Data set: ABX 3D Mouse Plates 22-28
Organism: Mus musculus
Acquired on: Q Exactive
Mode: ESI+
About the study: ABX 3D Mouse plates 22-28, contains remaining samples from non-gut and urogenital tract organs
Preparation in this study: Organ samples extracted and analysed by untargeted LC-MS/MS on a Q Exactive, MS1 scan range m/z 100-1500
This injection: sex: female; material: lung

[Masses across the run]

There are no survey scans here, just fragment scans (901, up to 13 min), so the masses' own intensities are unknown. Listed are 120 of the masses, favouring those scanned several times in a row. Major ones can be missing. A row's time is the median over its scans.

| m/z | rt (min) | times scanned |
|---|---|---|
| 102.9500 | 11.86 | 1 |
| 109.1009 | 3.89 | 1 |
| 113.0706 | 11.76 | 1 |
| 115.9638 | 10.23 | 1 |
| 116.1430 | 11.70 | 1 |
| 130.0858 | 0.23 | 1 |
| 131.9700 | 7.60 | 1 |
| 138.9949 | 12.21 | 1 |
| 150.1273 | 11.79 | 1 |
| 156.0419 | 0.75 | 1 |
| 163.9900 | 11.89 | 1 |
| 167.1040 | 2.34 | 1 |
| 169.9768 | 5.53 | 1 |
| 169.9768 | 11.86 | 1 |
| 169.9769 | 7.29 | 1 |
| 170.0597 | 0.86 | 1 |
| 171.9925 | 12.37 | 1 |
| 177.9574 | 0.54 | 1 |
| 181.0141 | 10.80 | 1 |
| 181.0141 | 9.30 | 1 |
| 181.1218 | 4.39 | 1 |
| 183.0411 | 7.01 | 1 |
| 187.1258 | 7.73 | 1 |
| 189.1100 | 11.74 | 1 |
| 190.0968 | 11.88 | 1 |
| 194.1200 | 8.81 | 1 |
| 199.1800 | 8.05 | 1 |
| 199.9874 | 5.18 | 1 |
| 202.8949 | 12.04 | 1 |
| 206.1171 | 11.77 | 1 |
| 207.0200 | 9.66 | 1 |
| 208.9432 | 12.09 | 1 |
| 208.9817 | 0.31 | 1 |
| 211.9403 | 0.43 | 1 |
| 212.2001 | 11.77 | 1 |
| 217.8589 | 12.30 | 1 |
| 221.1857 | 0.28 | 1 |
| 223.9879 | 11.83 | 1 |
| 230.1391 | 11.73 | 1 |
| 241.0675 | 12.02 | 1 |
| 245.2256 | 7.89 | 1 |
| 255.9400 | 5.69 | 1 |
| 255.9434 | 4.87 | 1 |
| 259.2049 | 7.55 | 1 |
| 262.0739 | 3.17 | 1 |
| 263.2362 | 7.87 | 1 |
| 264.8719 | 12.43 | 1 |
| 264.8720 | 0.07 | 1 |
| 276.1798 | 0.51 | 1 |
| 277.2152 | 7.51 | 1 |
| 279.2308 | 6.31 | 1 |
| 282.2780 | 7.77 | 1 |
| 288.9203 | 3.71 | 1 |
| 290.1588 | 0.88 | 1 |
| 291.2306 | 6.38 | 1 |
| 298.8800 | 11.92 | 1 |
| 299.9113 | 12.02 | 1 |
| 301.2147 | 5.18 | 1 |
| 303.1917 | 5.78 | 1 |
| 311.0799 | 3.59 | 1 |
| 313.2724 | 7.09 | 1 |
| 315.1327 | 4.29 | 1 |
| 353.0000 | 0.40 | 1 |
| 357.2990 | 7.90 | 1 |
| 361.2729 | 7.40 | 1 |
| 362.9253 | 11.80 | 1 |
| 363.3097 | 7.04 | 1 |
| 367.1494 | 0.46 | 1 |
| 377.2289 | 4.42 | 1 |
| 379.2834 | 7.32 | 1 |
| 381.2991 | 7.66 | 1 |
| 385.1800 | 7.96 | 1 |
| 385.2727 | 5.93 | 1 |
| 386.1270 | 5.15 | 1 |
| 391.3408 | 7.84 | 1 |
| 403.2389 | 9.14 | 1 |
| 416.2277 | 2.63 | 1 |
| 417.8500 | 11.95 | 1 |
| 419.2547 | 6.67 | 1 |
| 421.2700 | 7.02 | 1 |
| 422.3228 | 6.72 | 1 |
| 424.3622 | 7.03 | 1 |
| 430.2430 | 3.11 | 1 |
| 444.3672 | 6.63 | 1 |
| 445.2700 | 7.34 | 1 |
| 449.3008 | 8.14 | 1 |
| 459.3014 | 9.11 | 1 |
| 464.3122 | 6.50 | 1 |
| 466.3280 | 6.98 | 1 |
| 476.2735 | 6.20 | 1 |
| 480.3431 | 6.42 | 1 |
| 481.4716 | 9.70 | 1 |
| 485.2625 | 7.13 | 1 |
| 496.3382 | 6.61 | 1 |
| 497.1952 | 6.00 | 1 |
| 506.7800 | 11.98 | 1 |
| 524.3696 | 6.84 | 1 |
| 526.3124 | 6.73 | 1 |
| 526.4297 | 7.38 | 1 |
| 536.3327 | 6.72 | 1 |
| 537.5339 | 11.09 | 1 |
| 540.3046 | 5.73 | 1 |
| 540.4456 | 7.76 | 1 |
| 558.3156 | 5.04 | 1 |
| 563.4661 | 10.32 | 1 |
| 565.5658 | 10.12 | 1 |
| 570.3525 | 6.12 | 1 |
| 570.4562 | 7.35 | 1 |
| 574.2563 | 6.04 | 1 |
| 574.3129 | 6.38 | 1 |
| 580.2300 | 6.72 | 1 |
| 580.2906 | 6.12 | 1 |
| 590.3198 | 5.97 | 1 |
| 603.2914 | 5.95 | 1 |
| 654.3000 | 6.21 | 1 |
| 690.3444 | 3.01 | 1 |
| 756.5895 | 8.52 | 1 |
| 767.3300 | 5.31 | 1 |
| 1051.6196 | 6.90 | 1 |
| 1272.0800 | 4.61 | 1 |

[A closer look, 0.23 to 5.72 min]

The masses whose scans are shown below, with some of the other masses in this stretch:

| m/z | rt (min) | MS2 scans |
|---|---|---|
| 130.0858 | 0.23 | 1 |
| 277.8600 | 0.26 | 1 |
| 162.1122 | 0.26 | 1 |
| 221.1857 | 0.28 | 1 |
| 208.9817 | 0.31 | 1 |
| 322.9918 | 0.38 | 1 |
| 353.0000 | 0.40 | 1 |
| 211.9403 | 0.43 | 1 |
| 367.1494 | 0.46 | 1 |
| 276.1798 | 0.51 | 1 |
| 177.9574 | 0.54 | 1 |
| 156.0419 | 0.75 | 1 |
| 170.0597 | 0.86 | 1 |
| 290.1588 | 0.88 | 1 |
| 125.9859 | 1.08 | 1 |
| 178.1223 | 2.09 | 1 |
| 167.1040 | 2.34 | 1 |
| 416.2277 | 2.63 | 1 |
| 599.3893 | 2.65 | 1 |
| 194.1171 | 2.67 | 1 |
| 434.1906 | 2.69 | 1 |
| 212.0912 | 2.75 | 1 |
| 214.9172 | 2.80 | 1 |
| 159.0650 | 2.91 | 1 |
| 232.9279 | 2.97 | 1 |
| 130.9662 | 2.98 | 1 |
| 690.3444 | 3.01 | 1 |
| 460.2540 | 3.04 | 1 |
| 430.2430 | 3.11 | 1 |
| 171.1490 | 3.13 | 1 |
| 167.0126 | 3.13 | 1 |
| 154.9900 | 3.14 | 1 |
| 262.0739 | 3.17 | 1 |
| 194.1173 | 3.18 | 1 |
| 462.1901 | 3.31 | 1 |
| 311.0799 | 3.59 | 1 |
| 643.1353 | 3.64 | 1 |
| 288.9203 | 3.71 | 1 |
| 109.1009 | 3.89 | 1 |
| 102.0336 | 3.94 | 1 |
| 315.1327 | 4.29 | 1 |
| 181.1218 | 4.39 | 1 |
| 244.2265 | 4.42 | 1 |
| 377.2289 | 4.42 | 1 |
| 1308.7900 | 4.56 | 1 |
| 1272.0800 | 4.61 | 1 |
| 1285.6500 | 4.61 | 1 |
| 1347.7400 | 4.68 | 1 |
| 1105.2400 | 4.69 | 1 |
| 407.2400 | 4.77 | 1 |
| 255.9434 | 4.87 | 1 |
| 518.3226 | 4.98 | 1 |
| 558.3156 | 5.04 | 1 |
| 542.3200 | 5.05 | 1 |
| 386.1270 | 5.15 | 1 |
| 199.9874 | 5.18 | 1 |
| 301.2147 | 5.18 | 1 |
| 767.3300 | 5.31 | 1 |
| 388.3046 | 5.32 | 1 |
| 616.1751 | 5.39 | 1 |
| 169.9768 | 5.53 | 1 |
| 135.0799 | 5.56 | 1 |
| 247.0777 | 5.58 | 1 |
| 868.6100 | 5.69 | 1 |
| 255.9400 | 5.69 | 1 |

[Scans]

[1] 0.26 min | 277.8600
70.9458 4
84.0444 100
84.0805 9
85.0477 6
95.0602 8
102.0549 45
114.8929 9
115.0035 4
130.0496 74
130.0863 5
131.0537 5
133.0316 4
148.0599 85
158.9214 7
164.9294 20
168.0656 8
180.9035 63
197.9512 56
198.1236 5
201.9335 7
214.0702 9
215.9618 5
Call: No confident match or formula.

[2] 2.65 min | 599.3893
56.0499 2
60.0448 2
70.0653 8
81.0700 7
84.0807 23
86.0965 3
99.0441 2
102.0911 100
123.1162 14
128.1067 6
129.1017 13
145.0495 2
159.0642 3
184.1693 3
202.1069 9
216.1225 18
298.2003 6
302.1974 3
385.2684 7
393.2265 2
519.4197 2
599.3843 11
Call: Fragments with one fitting formula: 129.1017 C6H13N2O+, 128.1067 C7H14NO+, 123.1162 C9H15+, 102.0911 C5H12NO+, 84.0807 C5H10N+, 81.0700 C6H9+, 70.0653 C4H8N+. Candidate ion formulas, none certain: C31H55N2O9+ 0.31.

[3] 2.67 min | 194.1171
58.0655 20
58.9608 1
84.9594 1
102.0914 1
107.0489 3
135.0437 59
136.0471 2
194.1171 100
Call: [M]+ of C11H16NO2; best candidate, uncertain: (4-carboxyphenyl)methyl-trimethylazanium, C[N+](C)(C)Cc1ccc(C(=O)O)cc1. (p = 0.58).
Ranked candidates for C11H16NO2 [M]+:
- (4-carboxyphenyl)methyl-trimethylazanium, C[N+](C)(C)Cc1ccc(C(=O)O)cc1, p=0.58
- (3-carboxyphenyl)methyl-trimethylazanium, C[N+](C)(C)Cc1cccc(C(=O)O)c1, p=0.06
- other, p=0.36
Peak formulas, by exact mass:
- 194.1171 = precursor
- 135.0437 = C8H7O2+ (loss of C3H9N)
- 107.0489 = C7H7O+ (loss of C4H9NO)
- 58.0655 = C3H8N+ (loss of C8H8O2)

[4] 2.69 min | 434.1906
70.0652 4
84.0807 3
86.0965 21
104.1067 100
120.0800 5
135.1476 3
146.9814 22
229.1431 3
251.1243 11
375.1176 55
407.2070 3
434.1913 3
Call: A weak lead: LPC 9:1;O, C17H34NO8P, [M+Na]+. (p = 0.51).
Peak formulas, by exact mass:
- 434.1913 = precursor
- 375.1176 = C14H25NaO8P+ (loss of C3H9N)
- 251.1243 = C12H20NaO4+ (loss of C5H14NO4P)
- 146.9814 = C2H5NaO4P+
- 120.0800 = C8H10N+
- 104.1067 = C5H14NO+
- 86.0965 = C5H12N+
- 70.0652 = C4H8N+

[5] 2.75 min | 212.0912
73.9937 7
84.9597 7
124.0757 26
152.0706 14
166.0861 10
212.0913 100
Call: C10H14NO4+; most likely C10H13NO4 as [M+H]+. No structure assigned. (p = 0.75).
Peak formulas, by exact mass:
- 212.0913 = precursor
- 166.0861 = C9H12NO2+ (loss of CH2O2)
- 152.0706 = C8H10NO2+ (loss of C2H4O2)
- 124.0757 = C7H10NO+ (loss of C3H4O3)

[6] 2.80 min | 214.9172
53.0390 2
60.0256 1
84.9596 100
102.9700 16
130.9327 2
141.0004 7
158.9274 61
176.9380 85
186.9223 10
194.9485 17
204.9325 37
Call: Likely inorganic or metal-containing ion. (p = 0.80)

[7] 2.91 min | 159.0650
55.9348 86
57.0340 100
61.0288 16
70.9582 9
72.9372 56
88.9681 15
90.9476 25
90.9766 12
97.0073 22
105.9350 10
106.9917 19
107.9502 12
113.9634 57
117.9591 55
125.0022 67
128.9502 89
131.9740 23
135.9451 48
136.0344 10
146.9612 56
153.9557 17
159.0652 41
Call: Best ion formula, uncertain: C7H11O4+. Some main peaks are unassigned, so the spectrum may be mixed.

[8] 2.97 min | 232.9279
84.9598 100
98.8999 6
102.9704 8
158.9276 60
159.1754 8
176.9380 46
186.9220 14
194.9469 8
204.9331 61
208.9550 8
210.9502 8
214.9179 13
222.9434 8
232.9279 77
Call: Likely inorganic or metal-containing ion. (p = 0.80)

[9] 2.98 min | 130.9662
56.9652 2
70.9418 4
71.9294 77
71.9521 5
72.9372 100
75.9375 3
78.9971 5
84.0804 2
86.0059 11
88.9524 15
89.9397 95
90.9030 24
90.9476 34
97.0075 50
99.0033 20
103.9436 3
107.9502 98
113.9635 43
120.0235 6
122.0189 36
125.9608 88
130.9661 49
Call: Likely iron adduct ion: FeC2H5NO2+. (p = 0.97)

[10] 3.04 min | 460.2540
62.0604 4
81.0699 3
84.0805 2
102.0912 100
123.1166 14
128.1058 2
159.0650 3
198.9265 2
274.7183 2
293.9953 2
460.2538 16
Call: Fragments with one fitting formula: 123.1166 C9H15+, 102.0912 C5H12NO+. Candidate ion formulas, none certain: C22H38NO9+ 0.23.

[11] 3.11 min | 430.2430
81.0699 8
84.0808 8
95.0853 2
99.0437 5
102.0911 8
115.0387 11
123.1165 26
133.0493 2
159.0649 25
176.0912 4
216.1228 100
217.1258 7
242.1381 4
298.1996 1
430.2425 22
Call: [M+H]+ of C21H35NO8, probably COC(=O)CCC(=O)OCCN1C(C)(C)CC(OC(=O)CCC(=O)OC)CC1(C)C. (p = 0.78). Class: Carboxylic acids and derivatives.
Ranked candidates for C21H35NO8 [M+H]+:
- COC(=O)CCC(=O)OCCN1C(C)(C)CC(OC(=O)CCC(=O)OC)CC1(C)C, p=0.78
- other, p=0.22
Peak formulas, by exact mass:
- 430.2425 = precursor
- 242.1381 = C12H20NO4+ (loss of C9H16O4)
- 216.1228 = C10H18NO4+
- 176.0912 = C7H14NO4+
- 159.0649 = C7H11O4+ (piece *CCOC(=O)CCC(=O)OC)
- 123.1165 = C9H15+
- 115.0387 = C5H7O3+ (piece *C(=O)CCC(=O)OC)
- 102.0911 = C5H12NO+
- 99.0437 = C5H7O2+
- 84.0808 = C5H10N+ tetrahydropyridinium (piperidine type)
- 81.0699 = C6H9+

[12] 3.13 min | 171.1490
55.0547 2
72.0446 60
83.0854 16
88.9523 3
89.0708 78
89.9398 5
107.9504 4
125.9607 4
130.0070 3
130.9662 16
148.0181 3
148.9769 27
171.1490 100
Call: [M+H]+ of C9H18N2O; best candidate, uncertain: 3-Cyclohexyl-1,1-dimethylurea, CN(C)C(=O)NC1CCCCC1. (p = 0.59).
Ranked candidates for C9H18N2O [M+H]+:
- 3-Cyclohexyl-1,1-dimethylurea, CN(C)C(=O)NC1CCCCC1, p=0.59
- other, p=0.41
Peak formulas, by exact mass:
- 171.1490 = precursor
- 89.0708 = C3H9N2O+ (loss of C6H10)
- 83.0854 = C6H11+ (loss of C3H8N2O)
- 72.0446 = C3H6NO+ (loss of C6H13N)

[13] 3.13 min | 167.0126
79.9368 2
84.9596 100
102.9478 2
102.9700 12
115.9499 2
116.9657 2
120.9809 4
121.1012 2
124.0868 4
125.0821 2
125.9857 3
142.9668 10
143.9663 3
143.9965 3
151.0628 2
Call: Likely calcium adduct ion: CaC5H7N2O2+. (p = 0.86)

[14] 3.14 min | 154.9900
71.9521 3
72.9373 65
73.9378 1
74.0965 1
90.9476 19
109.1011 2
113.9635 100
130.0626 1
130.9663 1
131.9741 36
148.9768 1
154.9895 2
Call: Likely inorganic or metal-containing ion. (p = 0.80)

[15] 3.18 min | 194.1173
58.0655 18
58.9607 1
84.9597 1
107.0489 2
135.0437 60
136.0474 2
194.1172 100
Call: [M]+ of C11H16NO2; best candidate, uncertain: (4-carboxyphenyl)methyl-trimethylazanium, C[N+](C)(C)Cc1ccc(C(=O)O)cc1. (p = 0.58).
Ranked candidates for C11H16NO2 [M]+:
- (4-carboxyphenyl)methyl-trimethylazanium, C[N+](C)(C)Cc1ccc(C(=O)O)cc1, p=0.58
- (3-carboxyphenyl)methyl-trimethylazanium, C[N+](C)(C)Cc1cccc(C(=O)O)c1, p=0.06
- other, p=0.36
Peak formulas, by exact mass:
- 194.1172 = precursor
- 135.0437 = C8H7O2+ (loss of C3H9N)
- 107.0489 = C7H7O+ (loss of C4H9NO)
- 58.0655 = C3H8N+ (loss of C8H8O2)

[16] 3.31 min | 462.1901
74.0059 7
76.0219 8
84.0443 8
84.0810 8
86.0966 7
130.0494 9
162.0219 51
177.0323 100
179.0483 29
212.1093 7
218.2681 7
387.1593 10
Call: C19H32N3O8S+; most likely C19H31N3O8S as [M+H]+. No structure assigned. (p = 0.85). Class: Carboxylic acids and derivatives.
Peak formulas, by exact mass:
- 387.1593 = C17H27N2O6S+ (loss of C2H5NO2)
- 212.1093 = C11H18NOS+
- 162.0219 = C5H8NO3S+
- 130.0494 = C5H8NO3+
- 86.0966 = C5H12N+
- 84.0810 = C5H10N+
- 84.0443 = C4H6NO+
- 76.0219 = C2H6NS+
- 74.0059 = C2H4NS+

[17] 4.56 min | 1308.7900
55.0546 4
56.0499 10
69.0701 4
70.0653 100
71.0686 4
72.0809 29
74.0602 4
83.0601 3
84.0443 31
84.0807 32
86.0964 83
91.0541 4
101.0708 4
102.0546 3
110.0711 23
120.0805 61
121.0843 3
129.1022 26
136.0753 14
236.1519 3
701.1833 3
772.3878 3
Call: Fragments with one fitting formula: 136.0753 C8H10NO+, 129.1022 C6H13N2O+, 120.0805 C8H10N+, 110.0711 C5H8N3+, 86.0964 C5H12N+, 84.0807 C5H10N+, 84.0443 C4H6NO+, 72.0809 C4H10N+, 70.0653 C4H8N+, 56.0499 C3H6N+.

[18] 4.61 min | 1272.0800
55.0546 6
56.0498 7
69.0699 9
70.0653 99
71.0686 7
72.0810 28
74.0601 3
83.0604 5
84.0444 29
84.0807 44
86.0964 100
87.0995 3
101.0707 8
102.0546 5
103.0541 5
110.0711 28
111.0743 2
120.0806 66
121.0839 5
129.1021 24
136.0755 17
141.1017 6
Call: Fragments with one fitting formula: 141.1017 C7H13N2O+, 136.0755 C8H10NO+, 129.1021 C6H13N2O+, 120.0806 C8H10N+, 110.0711 C5H8N3+, 102.0546 C4H8NO2+, 101.0707 C4H9N2O+, 86.0964 C5H12N+, 84.0807 C5H10N+, 84.0444 C4H6NO+, 72.0810 C4H10N+, 70.0653 C4H8N+, 69.0699 C5H9+, 56.0498 C3H6N+, 55.0546 C4H7+.

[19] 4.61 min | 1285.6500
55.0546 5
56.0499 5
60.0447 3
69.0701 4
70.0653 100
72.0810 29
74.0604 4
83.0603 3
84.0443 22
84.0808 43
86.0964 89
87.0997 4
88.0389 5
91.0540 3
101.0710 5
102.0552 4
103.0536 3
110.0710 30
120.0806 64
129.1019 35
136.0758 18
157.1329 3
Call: Fragments with one fitting formula: 136.0758 C8H10NO+, 129.1019 C6H13N2O+, 120.0806 C8H10N+, 110.0710 C5H8N3+, 86.0964 C5H12N+, 84.0808 C5H10N+, 84.0443 C4H6NO+, 72.0810 C4H10N+, 70.0653 C4H8N+.

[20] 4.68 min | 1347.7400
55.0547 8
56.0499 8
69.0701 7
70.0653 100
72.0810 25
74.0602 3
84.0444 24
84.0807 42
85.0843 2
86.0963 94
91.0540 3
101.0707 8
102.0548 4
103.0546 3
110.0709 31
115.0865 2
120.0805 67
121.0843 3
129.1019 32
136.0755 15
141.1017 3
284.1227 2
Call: Fragments with one fitting formula: 136.0755 C8H10NO+, 129.1019 C6H13N2O+, 120.0805 C8H10N+, 110.0709 C5H8N3+, 101.0707 C4H9N2O+, 86.0963 C5H12N+, 84.0807 C5H10N+, 84.0444 C4H6NO+, 72.0810 C4H10N+, 70.0653 C4H8N+, 69.0701 C5H9+, 56.0499 C3H6N+, 55.0547 C4H7+.

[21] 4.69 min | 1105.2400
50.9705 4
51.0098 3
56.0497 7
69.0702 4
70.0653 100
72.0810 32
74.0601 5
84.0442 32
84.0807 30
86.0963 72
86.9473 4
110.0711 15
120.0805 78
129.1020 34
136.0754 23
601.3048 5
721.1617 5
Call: Fragments with one fitting formula: 136.0754 C8H10NO+, 129.1020 C6H13N2O+, 120.0805 C8H10N+, 110.0711 C5H8N3+, 86.0963 C5H12N+, 84.0807 C5H10N+, 84.0442 C4H6NO+, 72.0810 C4H10N+, 70.0653 C4H8N+, 56.0497 C3H6N+.

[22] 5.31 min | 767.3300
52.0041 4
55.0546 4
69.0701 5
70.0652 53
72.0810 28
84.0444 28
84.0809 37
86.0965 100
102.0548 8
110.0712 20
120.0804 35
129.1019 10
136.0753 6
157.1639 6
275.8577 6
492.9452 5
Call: Fragments with one fitting formula: 136.0753 C8H10NO+, 129.1019 C6H13N2O+, 120.0804 C8H10N+, 110.0712 C5H8N3+, 102.0548 C4H8NO2+, 86.0965 C5H12N+, 84.0809 C5H10N+, 84.0444 C4H6NO+, 72.0810 C4H10N+, 70.0652 C4H8N+, 69.0701 C5H9+.

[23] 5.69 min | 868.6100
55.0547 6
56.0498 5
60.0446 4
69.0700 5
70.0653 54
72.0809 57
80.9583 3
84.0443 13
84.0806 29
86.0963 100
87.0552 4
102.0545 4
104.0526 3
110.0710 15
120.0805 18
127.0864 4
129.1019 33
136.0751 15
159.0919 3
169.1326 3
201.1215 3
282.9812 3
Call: Fragments with one fitting formula: 136.0751 C8H10NO+, 129.1019 C6H13N2O+, 120.0805 C8H10N+, 110.0710 C5H8N3+, 86.0963 C5H12N+, 84.0806 C5H10N+, 84.0443 C4H6NO+, 72.0809 C4H10N+, 70.0653 C4H8N+, 55.0547 C4H7+.

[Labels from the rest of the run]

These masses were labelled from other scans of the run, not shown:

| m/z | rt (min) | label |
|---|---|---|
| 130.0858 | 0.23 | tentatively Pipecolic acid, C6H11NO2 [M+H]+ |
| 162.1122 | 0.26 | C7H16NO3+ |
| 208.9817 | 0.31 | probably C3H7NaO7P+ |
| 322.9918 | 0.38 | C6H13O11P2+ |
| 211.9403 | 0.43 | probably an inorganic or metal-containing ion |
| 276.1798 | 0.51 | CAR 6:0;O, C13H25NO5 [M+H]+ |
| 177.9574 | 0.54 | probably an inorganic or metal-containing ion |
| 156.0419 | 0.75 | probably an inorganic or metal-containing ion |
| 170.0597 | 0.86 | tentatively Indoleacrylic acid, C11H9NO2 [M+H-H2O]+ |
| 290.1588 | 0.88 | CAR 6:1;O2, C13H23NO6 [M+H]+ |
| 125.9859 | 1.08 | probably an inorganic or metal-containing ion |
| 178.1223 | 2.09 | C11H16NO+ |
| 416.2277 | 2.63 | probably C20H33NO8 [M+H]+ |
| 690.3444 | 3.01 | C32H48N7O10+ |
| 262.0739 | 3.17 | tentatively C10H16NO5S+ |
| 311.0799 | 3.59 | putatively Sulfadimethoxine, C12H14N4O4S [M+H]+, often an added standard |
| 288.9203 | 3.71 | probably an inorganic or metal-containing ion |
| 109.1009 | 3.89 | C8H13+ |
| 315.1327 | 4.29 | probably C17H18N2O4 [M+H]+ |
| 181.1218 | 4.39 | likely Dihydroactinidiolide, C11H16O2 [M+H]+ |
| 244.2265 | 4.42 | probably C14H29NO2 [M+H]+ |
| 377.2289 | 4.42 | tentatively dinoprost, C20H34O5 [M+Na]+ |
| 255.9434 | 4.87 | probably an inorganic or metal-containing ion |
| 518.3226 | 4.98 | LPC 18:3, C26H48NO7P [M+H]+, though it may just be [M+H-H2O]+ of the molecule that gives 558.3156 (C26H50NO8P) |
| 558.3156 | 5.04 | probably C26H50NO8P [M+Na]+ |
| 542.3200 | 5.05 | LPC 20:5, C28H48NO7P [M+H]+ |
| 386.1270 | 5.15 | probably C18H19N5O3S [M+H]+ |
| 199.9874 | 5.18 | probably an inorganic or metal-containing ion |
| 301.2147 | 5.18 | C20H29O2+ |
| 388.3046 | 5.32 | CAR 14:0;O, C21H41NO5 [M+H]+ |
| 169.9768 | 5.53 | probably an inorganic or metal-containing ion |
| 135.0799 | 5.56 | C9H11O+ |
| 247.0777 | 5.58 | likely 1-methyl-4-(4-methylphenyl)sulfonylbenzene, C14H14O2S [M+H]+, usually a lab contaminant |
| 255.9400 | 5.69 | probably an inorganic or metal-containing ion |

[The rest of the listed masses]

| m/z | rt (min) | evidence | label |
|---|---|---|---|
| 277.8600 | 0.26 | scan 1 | unknown |
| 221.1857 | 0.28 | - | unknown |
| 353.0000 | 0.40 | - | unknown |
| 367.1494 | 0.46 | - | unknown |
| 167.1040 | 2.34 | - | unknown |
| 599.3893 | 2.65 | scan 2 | unknown |
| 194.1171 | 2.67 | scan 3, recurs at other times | tentatively (4-carboxyphenyl)methyl-trimethylazanium, C11H16NO2 [M]+, usually a lab contaminant (perhaps background, or a peak's tail) |
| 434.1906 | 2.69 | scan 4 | tentatively LPC 9:1;O, C17H34NO8P [M+Na]+ |
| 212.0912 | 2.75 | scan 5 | probably C10H13NO4 [M+H]+ |
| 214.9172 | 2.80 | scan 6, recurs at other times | probably an inorganic or metal-containing ion (perhaps background, or a peak's tail) |
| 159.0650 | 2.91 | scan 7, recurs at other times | tentatively C7H11O4+ (the spectrum may be mixed) (perhaps background, or a peak's tail) |
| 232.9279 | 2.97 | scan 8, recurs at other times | probably an inorganic or metal-containing ion (perhaps background, or a peak's tail) |
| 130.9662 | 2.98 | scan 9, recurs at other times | probably an iron adduct ion (perhaps background, or a peak's tail) |
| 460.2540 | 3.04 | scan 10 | unknown |
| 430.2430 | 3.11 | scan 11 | likely COC(=O)CCC(=O)OCCN1C(C)(C)CC(OC(=O)CCC(=O)OC)CC1(C)C, C21H35NO8 [M+H]+, usually a lab contaminant |
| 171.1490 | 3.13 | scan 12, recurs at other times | tentatively 3-Cyclohexyl-1,1-dimethylurea, C9H18N2O [M+H]+ (perhaps background, or a peak's tail) |
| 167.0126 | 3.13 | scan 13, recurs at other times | probably a calcium adduct ion (perhaps background, or a peak's tail) |
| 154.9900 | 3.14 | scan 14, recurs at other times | probably an inorganic or metal-containing ion (perhaps background, or a peak's tail) |
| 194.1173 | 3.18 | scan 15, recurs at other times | tentatively (4-carboxyphenyl)methyl-trimethylazanium, C11H16NO2 [M]+, usually a lab contaminant (perhaps background, or a peak's tail) |
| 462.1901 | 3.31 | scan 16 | probably C19H31N3O8S [M+H]+ |
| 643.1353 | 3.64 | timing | probably [2M+Na]+ of the molecule that gives 311.0799 (putatively Sulfadimethoxine), often an added standard |
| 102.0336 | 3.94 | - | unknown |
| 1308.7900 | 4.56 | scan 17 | unknown |
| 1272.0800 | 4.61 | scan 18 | unknown |
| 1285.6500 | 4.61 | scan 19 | unknown |
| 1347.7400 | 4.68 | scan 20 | unknown |
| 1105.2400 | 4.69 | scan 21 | unknown |
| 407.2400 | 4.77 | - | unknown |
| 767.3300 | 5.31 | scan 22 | unknown |
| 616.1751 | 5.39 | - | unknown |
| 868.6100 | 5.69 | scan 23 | unknown |

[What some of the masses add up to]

- At 3.59 min, 2 masses probably come from one molecule, putatively Sulfadimethoxine (C12H14N4O4S), often an added standard: 311.0799 [M+H]+ and 643.1353 [2M+Na]+.